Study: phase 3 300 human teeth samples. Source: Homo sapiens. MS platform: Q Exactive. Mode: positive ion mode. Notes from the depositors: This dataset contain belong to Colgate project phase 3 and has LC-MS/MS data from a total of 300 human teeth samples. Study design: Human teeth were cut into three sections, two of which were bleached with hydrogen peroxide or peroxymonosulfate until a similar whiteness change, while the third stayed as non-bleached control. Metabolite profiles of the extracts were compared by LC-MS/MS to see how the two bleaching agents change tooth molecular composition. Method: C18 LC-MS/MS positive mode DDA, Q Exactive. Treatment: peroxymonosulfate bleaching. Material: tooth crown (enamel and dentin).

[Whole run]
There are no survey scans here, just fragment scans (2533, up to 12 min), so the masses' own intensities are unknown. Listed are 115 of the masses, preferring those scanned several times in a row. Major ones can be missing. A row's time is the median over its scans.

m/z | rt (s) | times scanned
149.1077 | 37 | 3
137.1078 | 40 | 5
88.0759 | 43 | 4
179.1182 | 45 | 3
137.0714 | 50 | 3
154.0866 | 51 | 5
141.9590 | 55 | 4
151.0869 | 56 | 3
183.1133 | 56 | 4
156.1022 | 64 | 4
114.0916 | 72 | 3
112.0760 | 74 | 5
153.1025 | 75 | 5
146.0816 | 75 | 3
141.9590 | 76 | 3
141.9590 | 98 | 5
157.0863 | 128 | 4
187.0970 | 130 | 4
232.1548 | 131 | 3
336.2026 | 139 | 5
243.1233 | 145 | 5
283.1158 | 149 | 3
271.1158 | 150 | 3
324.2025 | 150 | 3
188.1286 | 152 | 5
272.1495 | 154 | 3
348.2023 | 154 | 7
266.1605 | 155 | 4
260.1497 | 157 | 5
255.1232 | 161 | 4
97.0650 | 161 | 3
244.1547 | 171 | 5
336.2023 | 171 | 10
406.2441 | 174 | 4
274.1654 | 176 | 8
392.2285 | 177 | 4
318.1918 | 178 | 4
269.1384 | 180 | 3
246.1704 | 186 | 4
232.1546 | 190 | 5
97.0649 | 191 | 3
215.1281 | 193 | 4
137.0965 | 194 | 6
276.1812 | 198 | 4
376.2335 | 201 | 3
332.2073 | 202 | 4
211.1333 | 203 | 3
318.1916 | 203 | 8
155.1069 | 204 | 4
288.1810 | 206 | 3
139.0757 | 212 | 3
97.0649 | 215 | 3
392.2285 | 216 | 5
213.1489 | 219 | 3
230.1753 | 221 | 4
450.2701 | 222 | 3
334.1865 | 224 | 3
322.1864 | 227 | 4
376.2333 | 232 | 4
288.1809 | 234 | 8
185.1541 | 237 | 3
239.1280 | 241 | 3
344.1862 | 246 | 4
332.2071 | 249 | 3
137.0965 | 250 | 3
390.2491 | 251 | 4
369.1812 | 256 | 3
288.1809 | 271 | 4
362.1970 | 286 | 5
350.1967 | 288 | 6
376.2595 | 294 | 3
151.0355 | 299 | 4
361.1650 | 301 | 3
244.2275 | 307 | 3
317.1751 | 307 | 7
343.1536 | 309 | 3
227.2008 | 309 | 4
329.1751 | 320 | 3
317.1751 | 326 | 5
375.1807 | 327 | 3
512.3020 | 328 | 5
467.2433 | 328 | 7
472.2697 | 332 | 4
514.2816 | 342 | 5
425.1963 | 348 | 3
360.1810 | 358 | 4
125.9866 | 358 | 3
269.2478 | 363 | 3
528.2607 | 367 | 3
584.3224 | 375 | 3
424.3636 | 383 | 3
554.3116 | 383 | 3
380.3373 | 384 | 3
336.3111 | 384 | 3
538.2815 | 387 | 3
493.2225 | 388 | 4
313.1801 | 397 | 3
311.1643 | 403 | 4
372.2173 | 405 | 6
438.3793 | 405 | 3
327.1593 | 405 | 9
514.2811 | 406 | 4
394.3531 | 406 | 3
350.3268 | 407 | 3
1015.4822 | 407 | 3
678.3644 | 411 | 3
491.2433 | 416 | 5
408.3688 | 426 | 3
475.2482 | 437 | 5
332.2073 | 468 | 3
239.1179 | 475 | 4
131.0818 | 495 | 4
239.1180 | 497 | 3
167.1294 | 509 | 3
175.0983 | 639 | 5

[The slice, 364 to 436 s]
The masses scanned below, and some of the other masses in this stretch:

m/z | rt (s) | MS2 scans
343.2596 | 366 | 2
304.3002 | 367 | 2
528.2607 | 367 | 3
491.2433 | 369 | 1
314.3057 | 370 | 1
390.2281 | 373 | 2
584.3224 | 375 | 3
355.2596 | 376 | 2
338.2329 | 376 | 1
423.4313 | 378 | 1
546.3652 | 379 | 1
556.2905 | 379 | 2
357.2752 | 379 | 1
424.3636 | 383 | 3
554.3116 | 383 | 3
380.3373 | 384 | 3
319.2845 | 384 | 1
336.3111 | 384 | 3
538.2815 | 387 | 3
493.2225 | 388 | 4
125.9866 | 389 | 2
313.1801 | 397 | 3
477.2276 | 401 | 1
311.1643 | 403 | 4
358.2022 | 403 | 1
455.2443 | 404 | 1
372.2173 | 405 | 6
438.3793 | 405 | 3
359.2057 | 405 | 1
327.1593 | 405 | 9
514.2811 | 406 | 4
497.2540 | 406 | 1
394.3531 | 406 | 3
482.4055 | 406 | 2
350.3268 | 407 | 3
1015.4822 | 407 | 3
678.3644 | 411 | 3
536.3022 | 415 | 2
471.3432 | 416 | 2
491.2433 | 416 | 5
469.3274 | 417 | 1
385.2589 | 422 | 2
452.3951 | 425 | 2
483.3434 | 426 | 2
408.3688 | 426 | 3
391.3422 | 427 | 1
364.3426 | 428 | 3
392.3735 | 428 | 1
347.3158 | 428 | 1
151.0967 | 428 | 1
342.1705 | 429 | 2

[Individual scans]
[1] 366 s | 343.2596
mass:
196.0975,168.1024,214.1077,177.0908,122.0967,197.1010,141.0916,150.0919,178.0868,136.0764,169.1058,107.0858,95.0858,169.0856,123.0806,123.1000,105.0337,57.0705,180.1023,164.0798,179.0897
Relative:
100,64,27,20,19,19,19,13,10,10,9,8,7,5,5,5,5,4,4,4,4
Ion C18H35N2O4+, likely [M+NH4]+ of C18H31NO4; structure open.
Peaks: 57.0705 C4H9+; 95.0858 C7H11+; 105.0337 C7H5O+; 107.0858 C8H11+; 122.0967 C8H12N+; 136.0764 C8H10NO+; 141.0916 C8H13O2+; 150.0919 C9H12NO+; 168.1024 C9H14NO2+ loss of C9H21NO2; 169.0856 C9H13O3+ loss of C9H22N2O; 177.0908 C11H13O2+; 178.0868 C10H12NO2+; 180.1023 C10H14NO2+; 214.1077 C10H16NO4+ loss of C8H19N

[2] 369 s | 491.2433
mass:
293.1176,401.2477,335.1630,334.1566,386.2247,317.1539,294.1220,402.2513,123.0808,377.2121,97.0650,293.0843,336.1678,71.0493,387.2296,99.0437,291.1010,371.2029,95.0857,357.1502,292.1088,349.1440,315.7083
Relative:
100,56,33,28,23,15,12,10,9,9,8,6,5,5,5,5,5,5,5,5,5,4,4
Ion formula probably C30H35O6+.
Peaks: 71.0493 C4H7O+; 95.0857 C7H11+; 97.0650 C6H9O+; 99.0437 C5H7O2+; 293.1176 C19H17O3+ loss of C11H18O3; 317.1539 C22H21O2+ loss of C8H14O4; 334.1566 C22H22O3+•; 349.1440 C22H21O4+ loss of C8H14O2; 357.1502 C24H21O3+ loss of C6H14O3; 371.2029 C26H27O2+ loss of C4H8O4; 377.2121 C25H29O3+ loss of C5H6O3; 386.2247 C27H30O2+•; 401.2477 C28H33O2+ loss of C2H2O4

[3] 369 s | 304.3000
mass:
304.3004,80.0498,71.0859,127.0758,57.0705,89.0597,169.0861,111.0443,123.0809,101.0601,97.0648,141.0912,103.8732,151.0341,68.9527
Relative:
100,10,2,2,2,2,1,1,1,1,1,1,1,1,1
Composition C21H38N+; not identified further. Likely class: Pyridines and derivatives. This scan alone may not settle the call.
Peaks: 57.0705 C4H9+; 71.0859 C5H11+; 80.0498 C5H6N+; 304.3004 C21H38N+ (precursor)

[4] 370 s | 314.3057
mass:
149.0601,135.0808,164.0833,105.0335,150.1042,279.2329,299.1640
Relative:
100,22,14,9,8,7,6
Composition C19H40NO2+; not identified further. This scan alone may not settle the call.

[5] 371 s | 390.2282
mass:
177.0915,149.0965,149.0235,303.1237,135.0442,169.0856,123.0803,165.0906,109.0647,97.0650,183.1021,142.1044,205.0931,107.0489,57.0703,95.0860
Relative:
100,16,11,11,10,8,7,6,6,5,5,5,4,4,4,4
Ion formula probably C22H32NO5+.
Peaks: 57.0703 C4H9+; 95.0860 C7H11+; 97.0650 C6H9O+; 107.0489 C7H7O+; 109.0647 C7H9O+; 135.0442 C8H7O2+; 149.0235 C8H5O3+; 149.0965 C10H13O+; 165.0906 C10H13O2+; 169.0856 C9H13O3+; 177.0915 C11H13O2+; 183.1021 C10H15O3+; 303.1237 C17H19O5+ loss of C5H13N
Candidates for C22H28O5 [M+NH4]+, with the chance of each: Pyrethrin II, C=CC=CCC1=C(C)C(OC(=O)C2C(C=C(C)C(=O)OC)C2(C)C)CC1=O: 0.14; something else: 0.86

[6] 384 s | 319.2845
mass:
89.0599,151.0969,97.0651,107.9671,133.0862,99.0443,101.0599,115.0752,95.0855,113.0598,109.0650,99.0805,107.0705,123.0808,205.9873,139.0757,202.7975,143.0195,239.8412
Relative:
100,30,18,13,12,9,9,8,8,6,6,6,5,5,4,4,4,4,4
[M+H]+ of C18H38O4; a weak lead is Triethylene Glycol Monododecyl Ether, CCCCCCCCCCCCOCCOCCOCCO or something close to it. Likely class: Organooxygen compounds.
Peaks: 95.0855 C7H11+; 97.0651 C6H9O+; 99.0443 C5H7O2+; 99.0805 C6H11O+; 101.0599 C5H9O2+; 107.0705 C4H11O3+; 109.0650 C7H9O+; 113.0598 C6H9O2+; 115.0752 C6H11O2+; 151.0969 C6H15O4+ loss of C12H24

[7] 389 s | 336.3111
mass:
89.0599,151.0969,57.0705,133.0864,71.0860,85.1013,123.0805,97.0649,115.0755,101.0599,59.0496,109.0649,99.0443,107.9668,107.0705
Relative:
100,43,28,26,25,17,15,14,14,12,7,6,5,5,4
Appears at about the same time as scan 6, and the two masses fit one molecule, C18H38O4, as [M+H]+ there and [M+NH4]+ here. The ion is then C18H42NO4+.
Peaks: 57.0705 C4H9+; 59.0496 C3H7O+; 71.0860 C5H11+; 85.1013 C6H13+; 97.0649 C6H9O+; 99.0443 C5H7O2+; 101.0599 C5H9O2+; 107.0705 C4H11O3+; 109.0649 C7H9O+; 115.0755 C6H11O2+; 151.0969 C6H15O4+ loss of C12H27N

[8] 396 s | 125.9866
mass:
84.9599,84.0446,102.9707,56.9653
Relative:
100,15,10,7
Reads as calcium adduct ion (CaC3H4NO2+).

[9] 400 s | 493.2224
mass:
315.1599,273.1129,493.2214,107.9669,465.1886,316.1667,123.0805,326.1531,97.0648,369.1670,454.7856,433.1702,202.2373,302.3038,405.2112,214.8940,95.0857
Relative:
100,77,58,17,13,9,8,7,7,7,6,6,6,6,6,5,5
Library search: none. No formula scored well. Low-mass fragments fit 97.0648 C6H9O+, 95.0857 C7H11+.

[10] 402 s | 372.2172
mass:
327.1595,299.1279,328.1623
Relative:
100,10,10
Ion formula probably C22H30NO4+.
Peaks: 299.1279 C18H19O4+ loss of C4H11N; 327.1595 C20H23O4+ loss of C2H7N

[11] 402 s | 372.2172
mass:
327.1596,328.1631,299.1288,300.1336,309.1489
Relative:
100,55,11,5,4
Ion formula probably C22H30NO4+.
Peaks: 299.1288 C18H19O4+ loss of C4H11N; 309.1489 C20H21O3+; 327.1596 C20H23O4+ loss of C2H7N

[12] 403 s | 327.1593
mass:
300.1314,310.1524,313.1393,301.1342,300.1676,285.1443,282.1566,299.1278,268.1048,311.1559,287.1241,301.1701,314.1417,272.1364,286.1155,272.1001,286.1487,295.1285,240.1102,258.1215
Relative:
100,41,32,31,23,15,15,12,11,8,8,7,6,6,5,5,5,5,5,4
Likely metal adduct ion.

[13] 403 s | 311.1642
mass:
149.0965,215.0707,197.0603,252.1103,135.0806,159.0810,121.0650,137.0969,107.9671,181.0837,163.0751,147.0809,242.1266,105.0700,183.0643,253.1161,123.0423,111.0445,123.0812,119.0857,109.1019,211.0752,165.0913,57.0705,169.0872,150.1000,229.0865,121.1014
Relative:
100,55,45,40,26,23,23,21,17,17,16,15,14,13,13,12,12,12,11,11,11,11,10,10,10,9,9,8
Ion C20H23O3+, likely [M+H]+ of C20H22O3; structure open. This scan alone may not settle the call.
Peaks: 57.0705 C4H9+; 105.0700 C8H9+; 109.1019 C8H13+; 111.0445 C6H7O2+; 119.0857 C9H11+ loss of C11H12O3; 121.0650 C8H9O+ loss of C12H14O2; 121.1014 C9H13+ loss of C11H10O3; 135.0806 C9H11O+ loss of C11H12O2; 137.0969 C9H13O+ loss of C11H10O2; 147.0809 C10H11O+ loss of C10H12O2; 149.0965 C10H13O+ loss of C10H10O2; 159.0810 C11H11O+ loss of C9H12O2; 163.0751 C10H11O2+ loss of C10H12O; 165.0913 C10H13O2+ loss of C10H10O; 169.0872 C9H13O3+ loss of C11H10; 197.0603 C13H9O2+ loss of C7H14O; 211.0752 C14H11O2+ loss of C6H12O; 215.0707 C13H11O3+ loss of C7H12; 229.0865 C14H13O3+ loss of C6H10
Candidates for C20H22O3 [M+H]+, with the chance of each: 3,6-dihydroxy-1,1,10-trimethyl-7-propan-2-ylanthracen-2-one, Cc1c2c(cc3cc(C(C)C)c(O)cc13)C(C)(C)C(=O)C(O)=C2: 0.11; CC(C)C1=CC2=CC=C3C(C)(C)C(=O)C=CC3(C)C2=C(O)C1=O (in silico): 0.03; something else: 0.86

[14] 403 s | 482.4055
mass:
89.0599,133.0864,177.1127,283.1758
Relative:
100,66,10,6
Ion C25H56NO7+, likely [M+NH4]+ of C25H52O7; structure open. Likely class: Organooxygen compounds.
Peaks: 283.1758 C12H27O7+ loss of C13H29N
Candidates for C25H52O7 [M+NH4]+, with the chance of each: CCCCCCCCCCCCCOCCOCCOCCOCCOCCOCCO: 0.27; CCCCCCCCCCCC(C)OCCOCCOCCOCCOCCOCCO (in silico): 0.08; something else: 0.65

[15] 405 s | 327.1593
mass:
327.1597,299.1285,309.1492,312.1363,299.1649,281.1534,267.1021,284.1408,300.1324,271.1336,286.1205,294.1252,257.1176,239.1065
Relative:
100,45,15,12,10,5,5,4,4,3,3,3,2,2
Composition C20H23O4+; not identified further.
Peaks: 239.1065 C16H15O2+ loss of C4H8O2; 257.1176 C16H17O3+ loss of C4H6O; 267.1021 C17H15O3+ loss of C3H8O; 271.1336 C17H19O3+ loss of C3H4O; 281.1534 C19H21O2+ loss of CH2O2; 299.1285 C18H19O4+ loss of C2H4; 299.1649 C19H23O3+ loss of CO; 309.1492 C20H21O3+ loss of H2O; 312.1363 C19H20O4+•; 327.1597 C20H23O4+ (precursor)

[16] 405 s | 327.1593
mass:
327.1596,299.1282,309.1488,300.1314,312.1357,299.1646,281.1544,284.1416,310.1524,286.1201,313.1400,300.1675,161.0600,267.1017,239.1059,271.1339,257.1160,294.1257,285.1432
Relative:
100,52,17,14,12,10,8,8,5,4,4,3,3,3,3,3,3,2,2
Composition C20H23O4+; not identified further.
Peaks: 161.0600 C10H9O2+ loss of C10H14O2; 267.1017 C17H15O3+ loss of C3H8O; 271.1339 C17H19O3+ loss of C3H4O; 281.1544 C19H21O2+ loss of CH2O2; 284.1416 C18H20O3+•; 299.1282 C18H19O4+ loss of C2H4; 299.1646 C19H23O3+ loss of CO; 309.1488 C20H21O3+ loss of H2O; 312.1357 C19H20O4+•; 327.1596 C20H23O4+ (precursor)

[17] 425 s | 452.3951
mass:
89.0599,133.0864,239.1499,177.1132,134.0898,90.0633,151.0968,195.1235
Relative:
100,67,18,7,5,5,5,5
[M+NH4]+ of C24H50O6; probably CCCCCCCCCCCCCCOCCOCCOCCOCCOCCO or a near isomer. Likely class: Organooxygen compounds.
Peaks: 151.0968 C6H15O4+; 195.1235 C8H19O5+; 239.1499 C10H23O6+

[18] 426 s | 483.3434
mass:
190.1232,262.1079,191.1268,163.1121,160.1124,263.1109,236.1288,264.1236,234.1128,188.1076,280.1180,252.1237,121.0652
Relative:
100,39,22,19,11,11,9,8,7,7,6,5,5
Ion formula probably C26H47N2O6+. This ion alone may not settle the call.
Peaks: 121.0652 C8H9O+; 160.1124 C11H14N+; 163.1121 C11H15O+; 188.1076 C12H14NO+; 190.1232 C12H16NO+; 234.1128 C13H16NO3+; 236.1288 C13H18NO3+; 252.1237 C13H18NO4+; 262.1079 C14H16NO4+; 264.1236 C14H18NO4+

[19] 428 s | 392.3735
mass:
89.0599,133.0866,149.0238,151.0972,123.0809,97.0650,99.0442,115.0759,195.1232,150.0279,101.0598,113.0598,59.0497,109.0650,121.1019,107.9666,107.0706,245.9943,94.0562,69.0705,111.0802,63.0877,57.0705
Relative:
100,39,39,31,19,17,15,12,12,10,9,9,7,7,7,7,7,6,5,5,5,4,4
[M+NH4]+ of C22H46O4; a weak lead is 2-[2-(2-hexadecoxyethoxy)ethoxy]ethanol, CCCCCCCCCCCCCCCCOCCOCCOCCO or something close to it. This scan alone may not settle the call.
Peaks: 57.0705 C4H9+; 59.0497 C3H7O+; 69.0705 C5H9+; 97.0650 C6H9O+; 99.0442 C5H7O2+; 101.0598 C5H9O2+; 107.0706 C4H11O3+; 109.0650 C7H9O+; 111.0802 C7H11O+; 113.0598 C6H9O2+; 115.0759 C6H11O2+; 121.1019 C9H13+; 151.0972 C6H15O4+

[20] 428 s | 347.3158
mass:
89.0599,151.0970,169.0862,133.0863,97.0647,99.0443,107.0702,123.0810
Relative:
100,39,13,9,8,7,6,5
[M+H]+ of C20H42O4; a weak lead is 2-[2-(2-tetradecoxyethoxy)ethoxy]ethanol, CCCCCCCCCCCCCCOCCOCCOCCO or something close to it. Likely class: Organooxygen compounds.
Peaks: 97.0647 C6H9O+; 99.0443 C5H7O2+; 107.0702 C4H11O3+; 151.0970 C6H15O4+ loss of C14H28

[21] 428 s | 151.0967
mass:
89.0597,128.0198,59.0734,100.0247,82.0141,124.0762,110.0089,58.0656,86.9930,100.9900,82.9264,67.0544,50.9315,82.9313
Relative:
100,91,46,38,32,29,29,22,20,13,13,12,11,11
Likely Triethylene glycol, OCCOCCOCCO (C6H14O4, [M+H]+). Some main peaks are unassigned, so the spectrum may be mixed.

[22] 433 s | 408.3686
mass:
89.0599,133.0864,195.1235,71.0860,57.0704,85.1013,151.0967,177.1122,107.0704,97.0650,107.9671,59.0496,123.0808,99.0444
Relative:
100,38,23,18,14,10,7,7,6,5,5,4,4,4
[M+NH4]+ of C22H46O5; a weak lead is 2-[2-[2-(2-tetradecoxyethoxy)ethoxy]ethoxy]ethanol, CCCCCCCCCCCCCCOCCOCCOCCOCCO or something close to it. Likely class: Organooxygen compounds.
Peaks: 57.0704 C4H9+; 59.0496 C3H7O+; 71.0860 C5H11+; 85.1013 C6H13+; 97.0650 C6H9O+; 99.0444 C5H7O2+; 107.0704 C4H11O3+; 151.0967 C6H15O4+; 195.1235 C8H19O5+

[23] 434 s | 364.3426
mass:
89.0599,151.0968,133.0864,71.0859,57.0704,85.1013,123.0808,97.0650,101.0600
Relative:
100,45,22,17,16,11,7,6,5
Elutes with scan 20, and together they fit one molecule, C20H42O4, as [M+H]+ there and [M+NH4]+ here. [M+NH4]+ of C20H42O4; a weak lead is 2-[2-(2-tetradecoxyethoxy)ethoxy]ethanol, CCCCCCCCCCCCCCOCCOCCOCCO or something close to it. Likely class: Organooxygen compounds.
Peaks: 57.0704 C4H9+; 71.0859 C5H11+; 85.1013 C6H13+; 97.0650 C6H9O+; 101.0600 C5H9O2+; 151.0968 C6H15O4+

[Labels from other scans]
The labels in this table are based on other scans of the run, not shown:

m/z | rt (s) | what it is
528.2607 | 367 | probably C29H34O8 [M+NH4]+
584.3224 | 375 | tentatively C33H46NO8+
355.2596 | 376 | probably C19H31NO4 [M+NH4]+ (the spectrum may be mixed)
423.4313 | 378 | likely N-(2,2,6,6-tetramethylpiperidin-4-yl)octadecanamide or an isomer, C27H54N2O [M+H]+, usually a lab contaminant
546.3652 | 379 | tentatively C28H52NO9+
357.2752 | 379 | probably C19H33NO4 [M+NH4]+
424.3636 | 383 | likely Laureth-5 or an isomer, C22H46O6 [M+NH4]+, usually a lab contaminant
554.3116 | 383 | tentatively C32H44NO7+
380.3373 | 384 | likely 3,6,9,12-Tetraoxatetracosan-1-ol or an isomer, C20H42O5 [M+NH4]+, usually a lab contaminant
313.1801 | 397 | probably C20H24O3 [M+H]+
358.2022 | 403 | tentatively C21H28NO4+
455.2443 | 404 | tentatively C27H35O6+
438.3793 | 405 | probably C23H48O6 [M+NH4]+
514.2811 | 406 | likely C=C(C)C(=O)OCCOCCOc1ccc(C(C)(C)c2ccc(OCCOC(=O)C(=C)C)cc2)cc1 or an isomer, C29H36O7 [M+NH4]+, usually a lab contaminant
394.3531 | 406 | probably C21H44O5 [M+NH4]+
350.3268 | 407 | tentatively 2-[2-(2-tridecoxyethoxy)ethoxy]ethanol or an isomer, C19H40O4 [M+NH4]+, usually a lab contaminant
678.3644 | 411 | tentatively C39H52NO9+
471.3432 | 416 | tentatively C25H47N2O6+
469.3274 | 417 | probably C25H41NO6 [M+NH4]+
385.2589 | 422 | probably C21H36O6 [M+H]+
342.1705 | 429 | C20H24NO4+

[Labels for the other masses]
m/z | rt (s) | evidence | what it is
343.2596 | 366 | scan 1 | probably C18H31NO4 [M+NH4]+
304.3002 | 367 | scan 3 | probably C21H38N+
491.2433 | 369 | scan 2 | tentatively C30H35O6+
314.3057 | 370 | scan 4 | probably C19H40NO2+
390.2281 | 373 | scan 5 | tentatively C22H32NO5+
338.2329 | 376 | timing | probably [M+H]+ of the molecule that gives 355.2596 (C19H31NO4)
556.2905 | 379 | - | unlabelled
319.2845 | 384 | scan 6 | tentatively Triethylene Glycol Monododecyl Ether or an isomer, C18H38O4 [M+H]+, usually a lab contaminant
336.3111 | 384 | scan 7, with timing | probably [M+NH4]+ of the molecule that gives 319.2845 (tentatively Triethylene Glycol Monododecyl Ether or an isomer), usually a lab contaminant
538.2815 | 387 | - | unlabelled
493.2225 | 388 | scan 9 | unlabelled
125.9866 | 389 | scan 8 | probably a calcium adduct ion
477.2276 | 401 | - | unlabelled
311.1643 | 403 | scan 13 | probably C20H22O3 [M+H]+
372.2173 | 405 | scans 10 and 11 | tentatively C22H30NO4+
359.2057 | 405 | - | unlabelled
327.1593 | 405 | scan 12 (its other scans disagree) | probably a metal adduct ion
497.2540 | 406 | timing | probably [M+H]+ of the molecule that gives 514.2811 (C29H36O7), usually a lab contaminant
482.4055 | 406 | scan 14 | probably C25H52O7 [M+NH4]+
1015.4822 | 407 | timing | probably [2M+Na]+ of the molecule that gives 514.2811 (C29H36O7), usually a lab contaminant
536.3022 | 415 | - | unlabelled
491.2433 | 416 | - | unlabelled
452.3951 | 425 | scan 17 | likely CCCCCCCCCCCCCCOCCOCCOCCOCCOCCO or an isomer, C24H50O6 [M+NH4]+, usually a lab contaminant
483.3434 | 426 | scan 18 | tentatively C26H47N2O6+
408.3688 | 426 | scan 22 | tentatively 2-[2-[2-(2-tetradecoxyethoxy)ethoxy]ethoxy]ethanol or an isomer, C22H46O5 [M+NH4]+, usually a lab contaminant
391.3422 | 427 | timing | probably [M+H]+ of the molecule that gives 408.3688 (C22H46O5), usually a lab contaminant
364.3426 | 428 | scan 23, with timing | probably [M+NH4]+ of the molecule that gives 347.3158 (tentatively 2-[2-(2-tetradecoxyethoxy)ethoxy]ethanol or an isomer), usually a lab contaminant
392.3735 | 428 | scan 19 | tentatively 2-[2-(2-hexadecoxyethoxy)ethoxy]ethanol or an isomer, C22H46O4 [M+NH4]+, usually a lab contaminant
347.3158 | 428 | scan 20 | tentatively 2-[2-(2-tetradecoxyethoxy)ethoxy]ethanol or an isomer, C20H42O4 [M+H]+, usually a lab contaminant
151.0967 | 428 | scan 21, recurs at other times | likely Triethylene glycol, C6H14O4 [M+H]+ (the spectrum may be mixed), usually a lab contaminant (perhaps background, or a peak's tail)

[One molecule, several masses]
- At 376 s, 2 masses probably come from one molecule, C19H31NO4: 355.2596 [M+NH4]+ and 338.2329 [M+H]+.
- At 384 s, 2 masses probably come from one molecule, tentatively Triethylene Glycol Monododecyl Ether or an isomer (C18H38O4), usually a lab contaminant: 319.2845 [M+H]+ and 336.3111 [M+NH4]+.
- At 406 s, 3 masses probably come from one molecule, likely C=C(C)C(=O)OCCOCCOc1ccc(C(C)(C)c2ccc(OCCOC(=O)C(=C)C)cc2)cc1 or an isomer (C29H36O7), usually a lab contaminant: 514.2811 [M+NH4]+, 497.2540 [M+H]+ and 1015.4822 [2M+Na]+.
- At 426 s, 2 masses probably come from one molecule, tentatively 2-[2-[2-(2-tetradecoxyethoxy)ethoxy]ethoxy]ethanol or an isomer (C22H46O5), usually a lab contaminant: 408.3688 [M+NH4]+ and 391.3422 [M+H]+.
- At 428 s, 2 masses probably come from one molecule, tentatively 2-[2-(2-tetradecoxyethoxy)ethoxy]ethanol or an isomer (C20H42O4), usually a lab contaminant: 347.3158 [M+H]+ and 364.3426 [M+NH4]+.